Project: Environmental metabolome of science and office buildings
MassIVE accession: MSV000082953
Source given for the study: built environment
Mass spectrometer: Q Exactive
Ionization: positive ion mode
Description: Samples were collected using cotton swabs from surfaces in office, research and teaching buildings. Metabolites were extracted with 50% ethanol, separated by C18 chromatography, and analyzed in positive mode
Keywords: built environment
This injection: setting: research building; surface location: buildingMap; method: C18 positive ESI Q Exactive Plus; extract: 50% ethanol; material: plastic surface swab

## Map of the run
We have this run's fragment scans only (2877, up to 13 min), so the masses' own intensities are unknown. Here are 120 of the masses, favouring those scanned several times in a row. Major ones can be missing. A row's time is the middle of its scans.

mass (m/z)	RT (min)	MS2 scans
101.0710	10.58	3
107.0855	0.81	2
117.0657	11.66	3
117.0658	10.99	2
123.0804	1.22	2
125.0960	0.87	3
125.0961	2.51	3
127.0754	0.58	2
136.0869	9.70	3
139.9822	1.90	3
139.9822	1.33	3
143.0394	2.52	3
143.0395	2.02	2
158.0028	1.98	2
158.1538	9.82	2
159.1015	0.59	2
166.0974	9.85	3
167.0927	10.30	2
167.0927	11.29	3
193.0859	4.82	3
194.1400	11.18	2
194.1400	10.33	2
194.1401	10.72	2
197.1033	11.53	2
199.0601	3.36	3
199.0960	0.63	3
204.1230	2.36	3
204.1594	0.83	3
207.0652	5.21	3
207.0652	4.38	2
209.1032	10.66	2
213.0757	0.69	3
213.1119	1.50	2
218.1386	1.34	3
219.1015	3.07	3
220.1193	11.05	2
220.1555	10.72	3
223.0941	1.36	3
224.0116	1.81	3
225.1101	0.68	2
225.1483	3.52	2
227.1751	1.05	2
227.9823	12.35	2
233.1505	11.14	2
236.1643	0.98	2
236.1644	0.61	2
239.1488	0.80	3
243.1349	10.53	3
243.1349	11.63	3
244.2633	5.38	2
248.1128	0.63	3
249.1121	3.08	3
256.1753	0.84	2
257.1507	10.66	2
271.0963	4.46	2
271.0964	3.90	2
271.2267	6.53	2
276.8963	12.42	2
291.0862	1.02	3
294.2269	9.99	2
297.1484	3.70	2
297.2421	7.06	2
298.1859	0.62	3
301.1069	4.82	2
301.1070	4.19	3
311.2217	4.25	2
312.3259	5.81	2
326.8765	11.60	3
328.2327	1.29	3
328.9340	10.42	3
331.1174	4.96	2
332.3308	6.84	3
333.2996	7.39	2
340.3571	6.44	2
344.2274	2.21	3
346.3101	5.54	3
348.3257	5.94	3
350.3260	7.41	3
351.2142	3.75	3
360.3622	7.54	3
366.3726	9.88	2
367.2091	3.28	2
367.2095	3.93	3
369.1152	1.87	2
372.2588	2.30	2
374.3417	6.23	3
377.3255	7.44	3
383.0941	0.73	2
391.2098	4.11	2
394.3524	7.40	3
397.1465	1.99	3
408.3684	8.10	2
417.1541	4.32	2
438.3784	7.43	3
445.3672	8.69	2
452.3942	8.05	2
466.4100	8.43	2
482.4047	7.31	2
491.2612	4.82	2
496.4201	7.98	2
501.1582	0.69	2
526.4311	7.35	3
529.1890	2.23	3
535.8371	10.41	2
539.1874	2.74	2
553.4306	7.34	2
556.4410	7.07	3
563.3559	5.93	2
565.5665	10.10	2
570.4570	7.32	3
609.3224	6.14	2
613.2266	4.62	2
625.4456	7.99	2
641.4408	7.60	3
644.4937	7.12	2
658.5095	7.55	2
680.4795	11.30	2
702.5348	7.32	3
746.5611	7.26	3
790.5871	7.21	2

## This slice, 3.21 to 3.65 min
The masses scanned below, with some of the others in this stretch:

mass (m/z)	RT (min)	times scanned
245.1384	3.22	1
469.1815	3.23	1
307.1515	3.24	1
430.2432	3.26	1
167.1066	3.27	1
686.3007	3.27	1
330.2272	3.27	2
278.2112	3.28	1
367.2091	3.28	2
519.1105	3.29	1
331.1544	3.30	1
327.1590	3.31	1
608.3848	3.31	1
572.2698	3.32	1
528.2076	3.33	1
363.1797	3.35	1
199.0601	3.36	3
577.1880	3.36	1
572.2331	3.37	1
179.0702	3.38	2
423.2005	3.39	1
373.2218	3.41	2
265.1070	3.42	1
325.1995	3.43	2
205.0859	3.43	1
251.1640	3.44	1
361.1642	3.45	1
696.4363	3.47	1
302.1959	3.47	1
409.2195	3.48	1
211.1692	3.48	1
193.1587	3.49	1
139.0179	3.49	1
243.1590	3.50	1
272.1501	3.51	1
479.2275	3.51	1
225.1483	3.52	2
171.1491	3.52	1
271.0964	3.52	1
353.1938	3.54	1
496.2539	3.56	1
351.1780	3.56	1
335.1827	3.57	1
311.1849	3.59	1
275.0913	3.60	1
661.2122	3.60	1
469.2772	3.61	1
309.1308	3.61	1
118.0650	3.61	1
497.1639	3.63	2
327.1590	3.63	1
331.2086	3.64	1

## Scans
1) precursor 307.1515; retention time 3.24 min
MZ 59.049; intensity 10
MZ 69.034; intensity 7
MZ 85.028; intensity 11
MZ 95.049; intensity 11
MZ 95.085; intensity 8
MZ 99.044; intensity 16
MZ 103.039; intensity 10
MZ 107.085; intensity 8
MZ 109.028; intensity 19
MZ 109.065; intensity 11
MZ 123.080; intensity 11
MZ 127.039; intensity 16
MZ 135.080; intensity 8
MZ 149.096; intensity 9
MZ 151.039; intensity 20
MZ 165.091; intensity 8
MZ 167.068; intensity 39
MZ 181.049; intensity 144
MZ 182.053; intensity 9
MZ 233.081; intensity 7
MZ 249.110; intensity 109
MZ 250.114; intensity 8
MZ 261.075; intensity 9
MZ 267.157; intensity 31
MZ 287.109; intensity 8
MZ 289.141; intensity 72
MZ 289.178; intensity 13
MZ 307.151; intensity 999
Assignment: Ion C15H24NaO5+, likely [M+Na]+ of C15H24O5; structure open. (p = 0.93).
Peak assignments:
- m/z 59.049 C3H7O+
- m/z 69.034 C4H5O+
- m/z 85.028 C4H5O2+
- m/z 95.049 C6H7O+
- m/z 95.085 C7H11+
- m/z 99.044 C5H7O2+
- m/z 103.039 C4H7O3+
- m/z 107.085 C8H11+
- m/z 109.028 C6H5O2+
- m/z 109.065 C7H9O+
- m/z 123.080 C8H11O+
- m/z 127.039 C6H7O3+
- m/z 135.080 C9H11O+
- m/z 149.096 C10H13O+
- m/z 151.039 C8H7O3+
- m/z 165.091 C10H13O2+
- m/z 167.068 C7H12NaO3+
- m/z 181.049 C9H9O4+
- m/z 249.110 C12H18NaO4+ loss of C3H6O
- m/z 289.141 C15H22NaO4+ loss of H2O
- m/z 307.151 C15H24NaO5+ (precursor)

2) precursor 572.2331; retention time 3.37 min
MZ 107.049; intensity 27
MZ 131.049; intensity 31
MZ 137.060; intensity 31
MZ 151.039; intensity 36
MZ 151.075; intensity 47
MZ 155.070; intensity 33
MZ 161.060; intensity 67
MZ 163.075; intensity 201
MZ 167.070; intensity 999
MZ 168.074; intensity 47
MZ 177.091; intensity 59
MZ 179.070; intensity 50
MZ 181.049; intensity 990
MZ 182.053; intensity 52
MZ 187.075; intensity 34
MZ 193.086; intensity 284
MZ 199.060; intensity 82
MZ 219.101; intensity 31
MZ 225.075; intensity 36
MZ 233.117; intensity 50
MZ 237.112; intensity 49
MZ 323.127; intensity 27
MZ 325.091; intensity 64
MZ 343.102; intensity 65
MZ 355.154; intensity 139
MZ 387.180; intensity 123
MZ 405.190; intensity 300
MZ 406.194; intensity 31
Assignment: Ion C26H38NO13+, likely [M+NH4]+ of C26H34O13; structure open. (p = 0.93).
Peak assignments:
- m/z 151.075 C9H11O2+
- m/z 161.060 C10H9O2+
- m/z 163.075 C10H11O2+
- m/z 167.070 C9H11O3+
- m/z 177.091 C11H13O2+
- m/z 179.070 C10H11O3+
- m/z 181.049 C9H9O4+
- m/z 193.086 C11H13O3+
- m/z 199.060 C9H11O5+
- m/z 233.117 C14H17O3+
- m/z 237.112 C13H17O4+
- m/z 325.091 C15H17O8+
- m/z 343.102 C15H19O9+
- m/z 387.180 C22H27O6+
- m/z 405.190 C22H29O7+

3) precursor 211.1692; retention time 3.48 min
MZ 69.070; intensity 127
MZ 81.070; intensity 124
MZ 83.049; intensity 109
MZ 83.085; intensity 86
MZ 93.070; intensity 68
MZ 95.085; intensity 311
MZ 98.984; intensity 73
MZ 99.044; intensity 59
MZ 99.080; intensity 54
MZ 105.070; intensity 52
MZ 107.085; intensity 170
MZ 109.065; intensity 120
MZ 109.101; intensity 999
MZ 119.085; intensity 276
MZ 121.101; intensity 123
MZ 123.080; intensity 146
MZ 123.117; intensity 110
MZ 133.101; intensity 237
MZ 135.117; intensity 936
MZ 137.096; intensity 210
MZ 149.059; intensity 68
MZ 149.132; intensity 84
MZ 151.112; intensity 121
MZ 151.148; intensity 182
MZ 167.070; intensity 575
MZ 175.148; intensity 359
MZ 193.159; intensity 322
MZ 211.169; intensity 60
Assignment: Ion C13H23O2+, likely [M+H]+ of C13H22O2; structure open. (p = 0.83).
Peak assignments:
- m/z 69.070 C5H9+
- m/z 81.070 C6H9+
- m/z 83.049 C5H7O+
- m/z 83.085 C6H11+
- m/z 93.070 C7H9+
- m/z 95.085 C7H11+
- m/z 99.044 C5H7O2+
- m/z 99.080 C6H11O+
- m/z 105.070 C8H9+
- m/z 107.085 C8H11+
- m/z 109.065 C7H9O+
- m/z 109.101 C8H13+
- m/z 121.101 C9H13+ loss of C4H10O2
- m/z 123.080 C8H11O+ loss of C5H12O
- m/z 123.117 C9H15+ loss of C4H8O2
- m/z 133.101 C10H13+
- m/z 135.117 C10H15+ loss of C3H8O2
- m/z 137.096 C9H13O+ loss of C4H10O
- m/z 149.132 C11H17+ loss of C2H6O2
- m/z 151.112 C10H15O+ loss of C3H8O
- m/z 151.148 C11H19+ loss of C2H4O2
- m/z 175.148 C13H19+ loss of 2 H2O
- m/z 193.159 C13H21O+ loss of H2O
- m/z 211.169 C13H23O2+ (precursor)

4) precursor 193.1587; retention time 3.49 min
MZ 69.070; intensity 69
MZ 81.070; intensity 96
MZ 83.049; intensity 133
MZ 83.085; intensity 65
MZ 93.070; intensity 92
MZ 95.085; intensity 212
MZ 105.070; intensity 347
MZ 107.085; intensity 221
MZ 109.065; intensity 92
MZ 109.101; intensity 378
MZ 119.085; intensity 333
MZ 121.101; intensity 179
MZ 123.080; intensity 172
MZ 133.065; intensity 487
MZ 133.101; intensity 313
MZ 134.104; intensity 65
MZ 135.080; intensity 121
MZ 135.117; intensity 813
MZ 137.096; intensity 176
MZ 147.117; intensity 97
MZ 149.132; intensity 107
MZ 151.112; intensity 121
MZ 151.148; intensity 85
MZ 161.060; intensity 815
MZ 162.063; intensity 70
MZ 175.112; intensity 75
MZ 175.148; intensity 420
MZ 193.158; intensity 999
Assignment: Elutes with scan 3, and the two masses fit one molecule, C13H22O2, as [M+H]+ there and [M+H-H2O]+ here. So this ion is probably C13H21O+.
Peak assignments:
- m/z 69.070 C5H9+
- m/z 81.070 C6H9+
- m/z 83.049 C5H7O+
- m/z 83.085 C6H11+
- m/z 93.070 C7H9+
- m/z 95.085 C7H11+ loss of C6H10O
- m/z 105.070 C8H9+ loss of C5H12O
- m/z 107.085 C8H11+ loss of C5H10O
- m/z 109.065 C7H9O+ loss of C6H12
- m/z 109.101 C8H13+ loss of C5H8O
- m/z 119.085 C9H11+ loss of C4H10O
- m/z 121.101 C9H13+ loss of C4H8O
- m/z 123.080 C8H11O+ loss of C5H10
- m/z 133.101 C10H13+ loss of C3H8O
- m/z 135.080 C9H11O+ loss of C4H10
- m/z 135.117 C10H15+ loss of C3H6O
- m/z 137.096 C9H13O+ loss of C4H8
- m/z 147.117 C11H15+ loss of C2H6O
- m/z 149.132 C11H17+ loss of C2H4O
- m/z 151.112 C10H15O+ loss of C3H6
- m/z 151.148 C11H19+ loss of C2H2O
- m/z 175.148 C13H19+ loss of H2O
- m/z 193.158 C13H21O+ (precursor)

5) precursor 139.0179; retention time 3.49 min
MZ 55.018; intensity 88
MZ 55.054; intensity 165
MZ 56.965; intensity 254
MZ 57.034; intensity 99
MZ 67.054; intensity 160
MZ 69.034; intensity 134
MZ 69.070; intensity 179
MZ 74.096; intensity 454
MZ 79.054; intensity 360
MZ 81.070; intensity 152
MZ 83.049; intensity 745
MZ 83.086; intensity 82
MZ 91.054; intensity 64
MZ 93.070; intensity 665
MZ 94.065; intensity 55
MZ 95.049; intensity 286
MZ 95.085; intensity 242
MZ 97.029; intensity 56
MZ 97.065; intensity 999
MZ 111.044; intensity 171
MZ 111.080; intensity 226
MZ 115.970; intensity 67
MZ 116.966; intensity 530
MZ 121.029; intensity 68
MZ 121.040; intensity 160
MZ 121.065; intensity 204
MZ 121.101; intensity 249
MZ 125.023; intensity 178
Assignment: Fragments with one fitting formula: 57.034 C3H5O+, 55.054 C4H7+. No confident formula. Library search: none.

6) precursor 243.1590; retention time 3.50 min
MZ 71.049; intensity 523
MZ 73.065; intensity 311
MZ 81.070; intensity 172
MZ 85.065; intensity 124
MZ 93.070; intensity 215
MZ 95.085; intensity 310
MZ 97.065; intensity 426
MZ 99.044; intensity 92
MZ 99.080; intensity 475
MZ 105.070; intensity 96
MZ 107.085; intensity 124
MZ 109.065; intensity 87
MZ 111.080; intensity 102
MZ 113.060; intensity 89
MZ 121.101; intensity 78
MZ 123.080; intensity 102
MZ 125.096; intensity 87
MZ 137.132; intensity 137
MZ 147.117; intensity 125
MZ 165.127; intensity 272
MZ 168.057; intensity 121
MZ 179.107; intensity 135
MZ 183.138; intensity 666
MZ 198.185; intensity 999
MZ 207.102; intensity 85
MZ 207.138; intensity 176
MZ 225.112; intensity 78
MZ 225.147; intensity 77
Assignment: Ion C13H23O4+, likely [M+H]+ of C13H22O4; structure open. (p = 0.94).
Peak assignments:
- m/z 71.049 C4H7O+
- m/z 73.065 C4H9O+
- m/z 81.070 C6H9+
- m/z 85.065 C5H9O+
- m/z 93.070 C7H9+
- m/z 95.085 C7H11+
- m/z 97.065 C6H9O+
- m/z 99.044 C5H7O2+
- m/z 99.080 C6H11O+
- m/z 105.070 C8H9+
- m/z 107.085 C8H11+
- m/z 109.065 C7H9O+
- m/z 111.080 C7H11O+
- m/z 113.060 C6H9O2+
- m/z 121.101 C9H13+
- m/z 123.080 C8H11O+
- m/z 125.096 C8H13O+
- m/z 137.132 C10H17+
- m/z 147.117 C11H15+
- m/z 165.127 C11H17O+ loss of C2H6O3
- m/z 179.107 C11H15O2+
- m/z 183.138 C11H19O2+ loss of C2H4O2
- m/z 207.138 C13H19O2+ loss of 2 H2O

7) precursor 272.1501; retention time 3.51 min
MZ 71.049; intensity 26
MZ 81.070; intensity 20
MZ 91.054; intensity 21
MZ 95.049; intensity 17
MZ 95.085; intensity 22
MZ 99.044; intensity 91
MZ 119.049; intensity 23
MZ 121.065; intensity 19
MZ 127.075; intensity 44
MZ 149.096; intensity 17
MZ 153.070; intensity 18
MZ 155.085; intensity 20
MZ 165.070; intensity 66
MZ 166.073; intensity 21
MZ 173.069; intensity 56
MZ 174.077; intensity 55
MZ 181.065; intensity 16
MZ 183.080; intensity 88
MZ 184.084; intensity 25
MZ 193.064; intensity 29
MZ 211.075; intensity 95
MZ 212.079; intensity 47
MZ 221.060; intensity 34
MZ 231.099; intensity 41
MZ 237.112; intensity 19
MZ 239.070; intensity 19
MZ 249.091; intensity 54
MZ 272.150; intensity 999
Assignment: Fragments with one fitting formula: 174.077 C8H8N5+, 149.096 C10H13O+, 127.075 C7H11O2+, 121.065 C8H9O+, 99.044 C5H7O2+, 95.085 C7H11+, 95.049 C6H7O+, 91.054 C7H7+, 81.070 C6H9+, 71.049 C4H7O+. No confident formula. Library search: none.

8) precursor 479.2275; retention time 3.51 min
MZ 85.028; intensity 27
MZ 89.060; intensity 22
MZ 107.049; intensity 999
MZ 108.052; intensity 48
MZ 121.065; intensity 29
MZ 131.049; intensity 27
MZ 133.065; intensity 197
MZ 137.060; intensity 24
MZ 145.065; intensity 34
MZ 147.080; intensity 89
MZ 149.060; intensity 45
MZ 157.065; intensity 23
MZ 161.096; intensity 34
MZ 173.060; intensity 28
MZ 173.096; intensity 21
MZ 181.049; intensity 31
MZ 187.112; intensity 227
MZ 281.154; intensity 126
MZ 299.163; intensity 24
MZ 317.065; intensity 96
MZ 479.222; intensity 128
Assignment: [M+H]+ of C25H34O9; a weak lead is OCC1OC(OC(CCc2ccc(O)cc2)CC(O)CCc2ccc(O)cc2)C(O)C(O)C1O or something close to it. (p = 0.59).
Peak assignments:
- m/z 107.049 C7H7O+
- m/z 133.065 C9H9O+
- m/z 147.080 C10H11O+
- m/z 149.060 C9H9O2+
- m/z 187.112 C13H15O+
- m/z 281.154 C19H21O2+
- m/z 479.222 C25H35O9+ (precursor)

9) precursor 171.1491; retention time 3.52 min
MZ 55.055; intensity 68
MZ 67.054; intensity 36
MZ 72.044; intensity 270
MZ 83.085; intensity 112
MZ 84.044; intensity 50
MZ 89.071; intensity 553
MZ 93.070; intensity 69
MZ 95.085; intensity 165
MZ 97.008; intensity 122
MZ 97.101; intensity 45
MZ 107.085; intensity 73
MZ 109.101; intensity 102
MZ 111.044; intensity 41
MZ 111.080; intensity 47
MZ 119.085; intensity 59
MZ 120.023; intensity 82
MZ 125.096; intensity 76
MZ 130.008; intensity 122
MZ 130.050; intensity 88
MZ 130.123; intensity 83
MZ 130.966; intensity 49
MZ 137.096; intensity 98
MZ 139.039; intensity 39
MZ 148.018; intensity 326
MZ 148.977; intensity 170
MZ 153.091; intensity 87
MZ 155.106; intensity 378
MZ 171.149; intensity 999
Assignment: Ion C9H19N2O+, likely [M+H]+ of C9H18N2O; structure open. (p = 0.83).
Peak assignments:
- m/z 55.055 C4H7+
- m/z 67.054 C5H7+
- m/z 72.044 C3H6NO+ loss of C6H13N
- m/z 83.085 C6H11+ loss of C3H8N2O
- m/z 84.044 C4H6NO+ loss of C5H13N
- m/z 89.071 C3H9N2O+ loss of C6H10
- m/z 93.070 C7H9+
- m/z 95.085 C7H11+ loss of C2H8N2O
- m/z 97.101 C7H13+ loss of C2H6N2O
- m/z 107.085 C8H11+
- m/z 109.101 C8H13+ loss of CH6N2O
- m/z 111.080 C7H11O+ loss of C2H8N2
- m/z 125.096 C8H13O+ loss of CH6N2
- m/z 130.123 C7H16NO+ loss of C2H3N
- m/z 171.149 C9H19N2O+ (precursor)

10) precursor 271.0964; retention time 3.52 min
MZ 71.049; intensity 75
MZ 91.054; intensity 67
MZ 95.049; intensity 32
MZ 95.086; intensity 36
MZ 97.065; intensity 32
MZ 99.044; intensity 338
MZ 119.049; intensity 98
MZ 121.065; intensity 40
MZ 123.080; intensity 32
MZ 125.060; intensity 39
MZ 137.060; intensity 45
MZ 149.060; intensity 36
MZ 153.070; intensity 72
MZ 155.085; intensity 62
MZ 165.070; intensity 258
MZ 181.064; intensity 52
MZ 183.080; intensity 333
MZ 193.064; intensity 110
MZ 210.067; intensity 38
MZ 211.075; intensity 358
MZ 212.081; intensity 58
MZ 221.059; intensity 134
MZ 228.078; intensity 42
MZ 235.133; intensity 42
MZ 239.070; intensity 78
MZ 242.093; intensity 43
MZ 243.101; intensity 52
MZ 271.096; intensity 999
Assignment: [M+H]+ of C16H14O4; a weak lead is COc1cc(C=Cc2ccc(O)c(C=O)c2)ccc1O or something close to it. (p = 0.50).
Candidates for C16H14O4 [M+H]+, with the chance of each:
- 12% COc1cc(C=Cc2ccc(O)c(C=O)c2)ccc1O
- 5% COc1cc(C=Cc2ccc(O)cc2)cc(C=O)c1O (in silico)
- 83% none of these
Peak assignments:
- m/z 71.049 C4H7O+
- m/z 91.054 C7H7+
- m/z 95.049 C6H7O+
- m/z 97.065 C6H9O+
- m/z 99.044 C5H7O2+
- m/z 119.049 C8H7O+
- m/z 121.065 C8H9O+
- m/z 123.080 C8H11O+
- m/z 125.060 C7H9O2+
- m/z 137.060 C8H9O2+
- m/z 149.060 C9H9O2+
- m/z 153.070 C12H9+
- m/z 155.085 C12H11+
- m/z 165.070 C13H9+
- m/z 181.064 C13H9O+ loss of C3H6O3
- m/z 183.080 C13H11O+ loss of C3H4O3
- m/z 193.064 C14H9O+ loss of C2H6O3
- m/z 210.067 C14H10O2+•
- m/z 211.075 C14H11O2+ loss of C2H4O2
- m/z 221.059 C15H9O2+
- m/z 228.078 C14H12O3+•
- m/z 239.070 C15H11O3+ loss of CH4O
- m/z 242.093 C15H14O3+•
- m/z 243.101 C15H15O3+ loss of CO
- m/z 271.096 C16H15O4+ (precursor)

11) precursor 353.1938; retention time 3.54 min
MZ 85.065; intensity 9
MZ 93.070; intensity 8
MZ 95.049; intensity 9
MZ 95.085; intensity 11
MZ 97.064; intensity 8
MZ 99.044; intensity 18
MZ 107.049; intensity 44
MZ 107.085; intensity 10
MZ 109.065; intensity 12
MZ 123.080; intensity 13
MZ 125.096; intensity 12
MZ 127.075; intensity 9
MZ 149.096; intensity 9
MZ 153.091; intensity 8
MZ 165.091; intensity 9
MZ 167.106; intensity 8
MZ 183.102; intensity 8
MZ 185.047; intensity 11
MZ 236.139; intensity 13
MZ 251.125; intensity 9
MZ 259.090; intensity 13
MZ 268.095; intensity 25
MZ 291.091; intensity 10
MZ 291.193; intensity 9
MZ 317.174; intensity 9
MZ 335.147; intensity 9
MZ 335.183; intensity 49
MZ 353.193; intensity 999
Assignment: Best ion formula, uncertain: C17H30NaO6+. This ion alone may not settle the call. (p = 0.82).
Peak assignments:
- m/z 85.065 C5H9O+
- m/z 93.070 C7H9+
- m/z 95.049 C6H7O+
- m/z 95.085 C7H11+
- m/z 97.064 C6H9O+
- m/z 99.044 C5H7O2+
- m/z 107.049 C7H7O+
- m/z 107.085 C8H11+
- m/z 109.065 C7H9O+
- m/z 123.080 C8H11O+
- m/z 125.096 C8H13O+
- m/z 127.075 C7H11O2+
- m/z 149.096 C10H13O+
- m/z 153.091 C9H13O2+
- m/z 165.091 C10H13O2+
- m/z 167.106 C10H15O2+
- m/z 183.102 C10H15O3+
- m/z 251.125 C12H20NaO4+
- m/z 291.193 C16H28NaO3+ loss of CH2O3
- m/z 335.183 C17H28NaO5+ loss of H2O
- m/z 353.193 C17H30NaO6+ (precursor)

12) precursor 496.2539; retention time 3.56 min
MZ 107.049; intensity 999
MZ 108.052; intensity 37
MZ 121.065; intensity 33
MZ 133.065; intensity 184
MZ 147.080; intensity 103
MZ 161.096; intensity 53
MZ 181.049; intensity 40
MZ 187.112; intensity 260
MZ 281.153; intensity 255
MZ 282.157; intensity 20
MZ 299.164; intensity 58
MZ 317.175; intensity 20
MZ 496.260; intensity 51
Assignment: Elutes with scan 8, and together they fit one molecule, C25H34O9, as [M+H]+ there and [M+NH4]+ here. [M+NH4]+ of C25H34O9; a weak lead is OCC1OC(OC(CCc2ccc(O)cc2)CC(O)CCc2ccc(O)cc2)C(O)C(O)C1O or something close to it. (p = 0.52).
Peak assignments:
- m/z 107.049 C7H7O+
- m/z 133.065 C9H9O+
- m/z 147.080 C10H11O+
- m/z 161.096 C11H13O+
- m/z 181.049 C9H9O4+
- m/z 187.112 C13H15O+
- m/z 299.164 C19H23O3+
- m/z 496.260 C25H38NO9+ (precursor)

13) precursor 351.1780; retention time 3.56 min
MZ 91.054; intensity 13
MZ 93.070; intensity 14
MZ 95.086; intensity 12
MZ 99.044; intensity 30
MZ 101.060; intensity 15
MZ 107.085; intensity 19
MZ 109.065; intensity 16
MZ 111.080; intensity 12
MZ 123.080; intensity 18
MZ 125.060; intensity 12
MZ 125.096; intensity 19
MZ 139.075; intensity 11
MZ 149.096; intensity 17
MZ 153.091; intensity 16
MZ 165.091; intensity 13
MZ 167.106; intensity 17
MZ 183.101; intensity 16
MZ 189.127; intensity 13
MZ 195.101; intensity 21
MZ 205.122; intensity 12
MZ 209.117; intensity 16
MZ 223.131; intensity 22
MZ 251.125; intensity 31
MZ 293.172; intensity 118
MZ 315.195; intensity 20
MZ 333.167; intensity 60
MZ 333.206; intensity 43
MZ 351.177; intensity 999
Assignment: Best ion formula, uncertain: C17H28NaO6+. (p = 0.63).
Peak assignments:
- m/z 91.054 C7H7+
- m/z 93.070 C7H9+
- m/z 95.086 C7H11+
- m/z 99.044 C5H7O2+
- m/z 101.060 C5H9O2+
- m/z 107.085 C8H11+
- m/z 109.065 C7H9O+
- m/z 111.080 C7H11O+
- m/z 123.080 C8H11O+
- m/z 125.060 C7H9O2+
- m/z 125.096 C8H13O+
- m/z 139.075 C8H11O2+
- m/z 149.096 C10H13O+
- m/z 153.091 C9H13O2+
- m/z 165.091 C10H13O2+
- m/z 167.106 C10H15O2+
- m/z 183.101 C10H15O3+
- m/z 189.127 C13H17O+
- m/z 195.101 C11H15O3+
- m/z 205.122 C13H17O2+
- m/z 209.117 C12H17O3+
- m/z 223.131 C11H20NaO3+
- m/z 251.125 C12H20NaO4+
- m/z 293.172 C15H26NaO4+ loss of C2H2O2
- m/z 333.167 C17H26NaO5+ loss of H2O
- m/z 351.177 C17H28NaO6+ (precursor)

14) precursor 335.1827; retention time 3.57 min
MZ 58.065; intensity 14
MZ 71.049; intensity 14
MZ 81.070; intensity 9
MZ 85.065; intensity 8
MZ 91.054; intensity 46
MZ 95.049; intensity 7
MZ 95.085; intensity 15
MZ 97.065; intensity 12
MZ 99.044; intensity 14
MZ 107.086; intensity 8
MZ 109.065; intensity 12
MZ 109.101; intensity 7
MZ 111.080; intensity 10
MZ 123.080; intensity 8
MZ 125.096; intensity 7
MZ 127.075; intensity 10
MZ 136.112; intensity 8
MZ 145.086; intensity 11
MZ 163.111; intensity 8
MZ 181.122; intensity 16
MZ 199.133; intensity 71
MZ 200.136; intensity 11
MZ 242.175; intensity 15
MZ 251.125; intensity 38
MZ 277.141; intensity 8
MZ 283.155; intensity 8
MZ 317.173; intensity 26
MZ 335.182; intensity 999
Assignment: Ion C17H28NaO5+, likely [M+Na]+ of C17H28O5; structure open. A better scan would help confirm this. (p = 0.87).
Peak assignments:
- m/z 71.049 C4H7O+
- m/z 81.070 C6H9+
- m/z 85.065 C5H9O+
- m/z 91.054 C7H7+
- m/z 95.049 C6H7O+
- m/z 95.085 C7H11+
- m/z 97.065 C6H9O+
- m/z 99.044 C5H7O2+
- m/z 107.086 C8H11+
- m/z 109.065 C7H9O+
- m/z 109.101 C8H13+
- m/z 111.080 C7H11O+
- m/z 123.080 C8H11O+
- m/z 125.096 C8H13O+
- m/z 127.075 C7H11O2+
- m/z 145.086 C7H13O3+
- m/z 163.111 C11H15O+
- m/z 181.122 C11H17O2+
- m/z 199.133 C11H19O3+
- m/z 251.125 C12H20NaO4+ loss of C5H8O
- m/z 277.141 C14H22NaO4+ loss of C3H6O
- m/z 283.155 C15H23O5+ loss of C2H5Na
- m/z 335.182 C17H28NaO5+ (precursor)

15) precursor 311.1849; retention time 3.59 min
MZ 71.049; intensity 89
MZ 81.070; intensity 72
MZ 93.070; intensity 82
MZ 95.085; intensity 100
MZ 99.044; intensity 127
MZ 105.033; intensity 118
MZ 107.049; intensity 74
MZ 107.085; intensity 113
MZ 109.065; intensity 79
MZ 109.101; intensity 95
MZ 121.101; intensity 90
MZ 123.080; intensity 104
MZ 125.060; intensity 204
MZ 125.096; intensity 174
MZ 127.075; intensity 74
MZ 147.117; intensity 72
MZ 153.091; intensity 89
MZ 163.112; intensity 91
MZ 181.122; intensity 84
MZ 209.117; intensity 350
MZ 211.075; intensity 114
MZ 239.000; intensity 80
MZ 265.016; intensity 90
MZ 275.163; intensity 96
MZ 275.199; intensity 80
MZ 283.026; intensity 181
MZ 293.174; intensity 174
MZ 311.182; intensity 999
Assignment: Precursor loses H2O to 293.174, 2 H2O to 275.163. Fragments with one fitting formula: 163.112 C11H15O+, 147.117 C11H15+, 127.075 C7H11O2+, 125.096 C8H13O+, 125.060 C7H9O2+, 123.080 C8H11O+, 121.101 C9H13+, 109.101 C8H13+, 109.065 C7H9O+, 107.085 C8H11+, 107.049 C7H7O+, 99.044 C5H7O2+, 95.085 C7H11+, 93.070 C7H9+, 81.070 C6H9+, 71.049 C4H7O+. No confident formula. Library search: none.

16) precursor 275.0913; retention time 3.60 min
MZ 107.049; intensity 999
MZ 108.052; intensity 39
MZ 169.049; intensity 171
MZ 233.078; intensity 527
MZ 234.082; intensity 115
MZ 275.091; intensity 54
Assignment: Likely phloretin, O=C(CCc1ccc(O)cc1)c1c(O)cc(O)cc1O (C15H14O5, [M+H]+). (p = 0.90).
Candidates for C15H14O5 [M+H]+, with the chance of each:
- 90% phloretin, O=C(CCc1ccc(O)cc1)c1c(O)cc(O)cc1O
- 10% none of these
Peak assignments:
- m/z 107.049 C7H7O+ hydroxybenzyl
- m/z 169.049 C8H9O4+ (piece *CC(=O)c1c(O)cc(O)cc1O)
- m/z 275.091 C15H15O5+ (precursor)

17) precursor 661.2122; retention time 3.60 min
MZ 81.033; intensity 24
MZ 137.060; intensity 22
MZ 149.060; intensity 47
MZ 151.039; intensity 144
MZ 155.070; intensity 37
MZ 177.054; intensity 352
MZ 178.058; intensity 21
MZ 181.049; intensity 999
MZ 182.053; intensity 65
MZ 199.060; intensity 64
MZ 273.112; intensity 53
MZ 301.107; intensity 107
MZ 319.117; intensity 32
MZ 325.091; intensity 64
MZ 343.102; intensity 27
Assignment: Ion formula C32H37O15+; adduct and structure open. (p = 0.98).
Peak assignments:
- m/z 149.060 C9H9O2+
- m/z 151.039 C8H7O3+
- m/z 177.054 C10H9O3+
- m/z 181.049 C9H9O4+
- m/z 199.060 C9H11O5+
- m/z 273.112 C16H17O4+
- m/z 301.107 C17H17O5+
- m/z 325.091 C15H17O8+

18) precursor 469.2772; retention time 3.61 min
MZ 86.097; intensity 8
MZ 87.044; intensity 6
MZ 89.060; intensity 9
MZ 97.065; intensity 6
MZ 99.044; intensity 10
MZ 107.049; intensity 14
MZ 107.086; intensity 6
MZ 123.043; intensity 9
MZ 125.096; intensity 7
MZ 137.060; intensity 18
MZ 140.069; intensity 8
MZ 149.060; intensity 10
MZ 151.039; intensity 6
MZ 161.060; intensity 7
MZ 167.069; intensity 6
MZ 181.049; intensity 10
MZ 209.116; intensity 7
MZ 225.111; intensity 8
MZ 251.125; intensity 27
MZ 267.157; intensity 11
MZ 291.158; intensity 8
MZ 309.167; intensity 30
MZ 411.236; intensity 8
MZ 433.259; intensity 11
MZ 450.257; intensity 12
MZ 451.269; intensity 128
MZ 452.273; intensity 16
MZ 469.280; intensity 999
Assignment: Ion C23H42NaO8+, likely [M+Na]+ of C23H42O8; structure open.

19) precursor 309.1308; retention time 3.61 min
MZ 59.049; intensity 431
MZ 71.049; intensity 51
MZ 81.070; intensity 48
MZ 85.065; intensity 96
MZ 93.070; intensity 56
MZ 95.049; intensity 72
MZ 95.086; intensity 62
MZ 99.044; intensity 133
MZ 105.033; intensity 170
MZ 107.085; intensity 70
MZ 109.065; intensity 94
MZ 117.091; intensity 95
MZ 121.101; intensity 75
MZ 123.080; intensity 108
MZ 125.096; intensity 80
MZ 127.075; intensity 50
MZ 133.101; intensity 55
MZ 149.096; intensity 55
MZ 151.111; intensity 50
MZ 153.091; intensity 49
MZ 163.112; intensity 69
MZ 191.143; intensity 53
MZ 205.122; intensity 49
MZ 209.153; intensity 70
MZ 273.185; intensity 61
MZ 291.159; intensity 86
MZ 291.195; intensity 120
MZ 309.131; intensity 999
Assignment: Best ion formula, uncertain: C14H22NaO6+. (p = 0.57).
Peak assignments:
- m/z 59.049 C3H7O+
- m/z 71.049 C4H7O+
- m/z 81.070 C6H9+
- m/z 85.065 C5H9O+
- m/z 93.070 C7H9+
- m/z 95.049 C6H7O+
- m/z 95.086 C7H11+
- m/z 99.044 C5H7O2+
- m/z 105.033 C7H5O+
- m/z 107.085 C8H11+
- m/z 109.065 C7H9O+
- m/z 117.091 C6H13O2+
- m/z 121.101 C9H13+
- m/z 123.080 C8H11O+
- m/z 125.096 C8H13O+
- m/z 127.075 C7H11O2+
- m/z 133.101 C10H13+
- m/z 149.096 C10H13O+
- m/z 151.111 C10H15O+
- m/z 153.091 C9H13O2+
- m/z 163.112 C11H15O+
- m/z 191.143 C13H19O+
- m/z 205.122 C13H17O2+
- m/z 309.131 C14H22NaO6+ (precursor)

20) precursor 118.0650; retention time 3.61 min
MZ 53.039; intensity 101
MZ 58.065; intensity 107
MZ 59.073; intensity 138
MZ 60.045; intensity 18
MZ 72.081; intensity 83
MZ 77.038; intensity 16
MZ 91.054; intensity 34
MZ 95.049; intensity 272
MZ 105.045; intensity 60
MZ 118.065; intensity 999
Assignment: Ion formula C8H8N+; adduct and structure open.

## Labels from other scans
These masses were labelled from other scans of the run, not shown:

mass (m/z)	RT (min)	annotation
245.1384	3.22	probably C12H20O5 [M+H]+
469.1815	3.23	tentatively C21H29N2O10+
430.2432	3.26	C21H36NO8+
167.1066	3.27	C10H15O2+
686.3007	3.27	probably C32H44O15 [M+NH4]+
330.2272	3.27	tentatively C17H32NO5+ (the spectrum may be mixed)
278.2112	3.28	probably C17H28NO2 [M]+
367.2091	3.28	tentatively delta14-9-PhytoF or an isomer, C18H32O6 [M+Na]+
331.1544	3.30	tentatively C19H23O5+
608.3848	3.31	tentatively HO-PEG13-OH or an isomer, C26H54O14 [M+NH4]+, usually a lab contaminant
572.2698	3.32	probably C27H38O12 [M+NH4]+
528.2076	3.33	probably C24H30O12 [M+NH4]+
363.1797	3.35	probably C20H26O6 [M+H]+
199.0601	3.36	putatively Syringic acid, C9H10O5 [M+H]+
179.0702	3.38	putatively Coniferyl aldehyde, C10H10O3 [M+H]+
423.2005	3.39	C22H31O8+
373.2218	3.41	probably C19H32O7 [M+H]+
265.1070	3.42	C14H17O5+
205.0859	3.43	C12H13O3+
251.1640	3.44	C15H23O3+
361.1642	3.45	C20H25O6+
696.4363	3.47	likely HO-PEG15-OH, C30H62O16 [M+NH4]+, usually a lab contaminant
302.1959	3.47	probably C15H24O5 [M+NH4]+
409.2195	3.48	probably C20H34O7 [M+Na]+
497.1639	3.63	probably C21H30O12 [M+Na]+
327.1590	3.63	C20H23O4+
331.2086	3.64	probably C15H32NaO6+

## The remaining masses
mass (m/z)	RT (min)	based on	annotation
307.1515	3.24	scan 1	probably C15H24O5 [M+Na]+
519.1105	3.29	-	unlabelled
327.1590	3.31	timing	probably [M+H-2H2O]+ of the molecule that gives 363.1797 (C20H26O6)
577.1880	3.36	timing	probably [M+Na]+ of the molecule that gives 572.2331 (C26H34O13)
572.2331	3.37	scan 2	probably C26H34O13 [M+NH4]+
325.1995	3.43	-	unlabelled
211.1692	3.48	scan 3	probably C13H22O2 [M+H]+
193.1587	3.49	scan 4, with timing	probably [M+H-H2O]+ of the molecule that gives 211.1692 (C13H22O2)
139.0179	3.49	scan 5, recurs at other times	unlabelled (perhaps background, or a peak's tail)
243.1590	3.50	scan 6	probably C13H22O4 [M+H]+
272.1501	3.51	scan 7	unlabelled
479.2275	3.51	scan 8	tentatively OCC1OC(OC(CCc2ccc(O)cc2)CC(O)CCc2ccc(O)cc2)C(O)C(O)C1O or an isomer, C25H34O9 [M+H]+
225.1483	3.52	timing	probably [M+H-H2O]+ of the molecule that gives 243.1590 (C13H22O4)
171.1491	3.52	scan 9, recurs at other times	probably C9H18N2O [M+H]+ (perhaps background, or a peak's tail)
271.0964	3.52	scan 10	tentatively COc1cc(C=Cc2ccc(O)c(C=O)c2)ccc1O or an isomer, C16H14O4 [M+H]+
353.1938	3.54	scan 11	tentatively C17H30NaO6+
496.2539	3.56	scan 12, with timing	probably [M+NH4]+ of the molecule that gives 479.2275 (C25H34O9)
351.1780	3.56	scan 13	tentatively C17H28NaO6+
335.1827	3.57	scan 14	probably C17H28O5 [M+Na]+
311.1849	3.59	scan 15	unlabelled
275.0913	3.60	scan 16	likely phloretin, C15H14O5 [M+H]+
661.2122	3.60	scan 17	C32H37O15+
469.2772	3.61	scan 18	probably C23H42O8 [M+Na]+
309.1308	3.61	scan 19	tentatively C14H22NaO6+
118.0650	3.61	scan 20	probably C8H8N+

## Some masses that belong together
- At 3.35 min, 2 masses probably come from one molecule, C20H26O6: 363.1797 [M+H]+ and 327.1590 [M+H-2H2O]+.
- At 3.37 min, 2 masses probably come from one molecule, C26H34O13: 572.2331 [M+NH4]+ and 577.1880 [M+Na]+.
- At 3.48 min, 2 masses probably come from one molecule, C13H22O2: 211.1692 [M+H]+ and 193.1587 [M+H-H2O]+.
- At 3.50 min, 2 masses probably come from one molecule, C13H22O4: 243.1590 [M+H]+ and 225.1483 [M+H-H2O]+.
- At 3.51 min, 2 masses probably come from one molecule, tentatively OCC1OC(OC(CCc2ccc(O)cc2)CC(O)CCc2ccc(O)cc2)C(O)C(O)C1O or an isomer (C25H34O9): 479.2275 [M+H]+ and 496.2539 [M+NH4]+.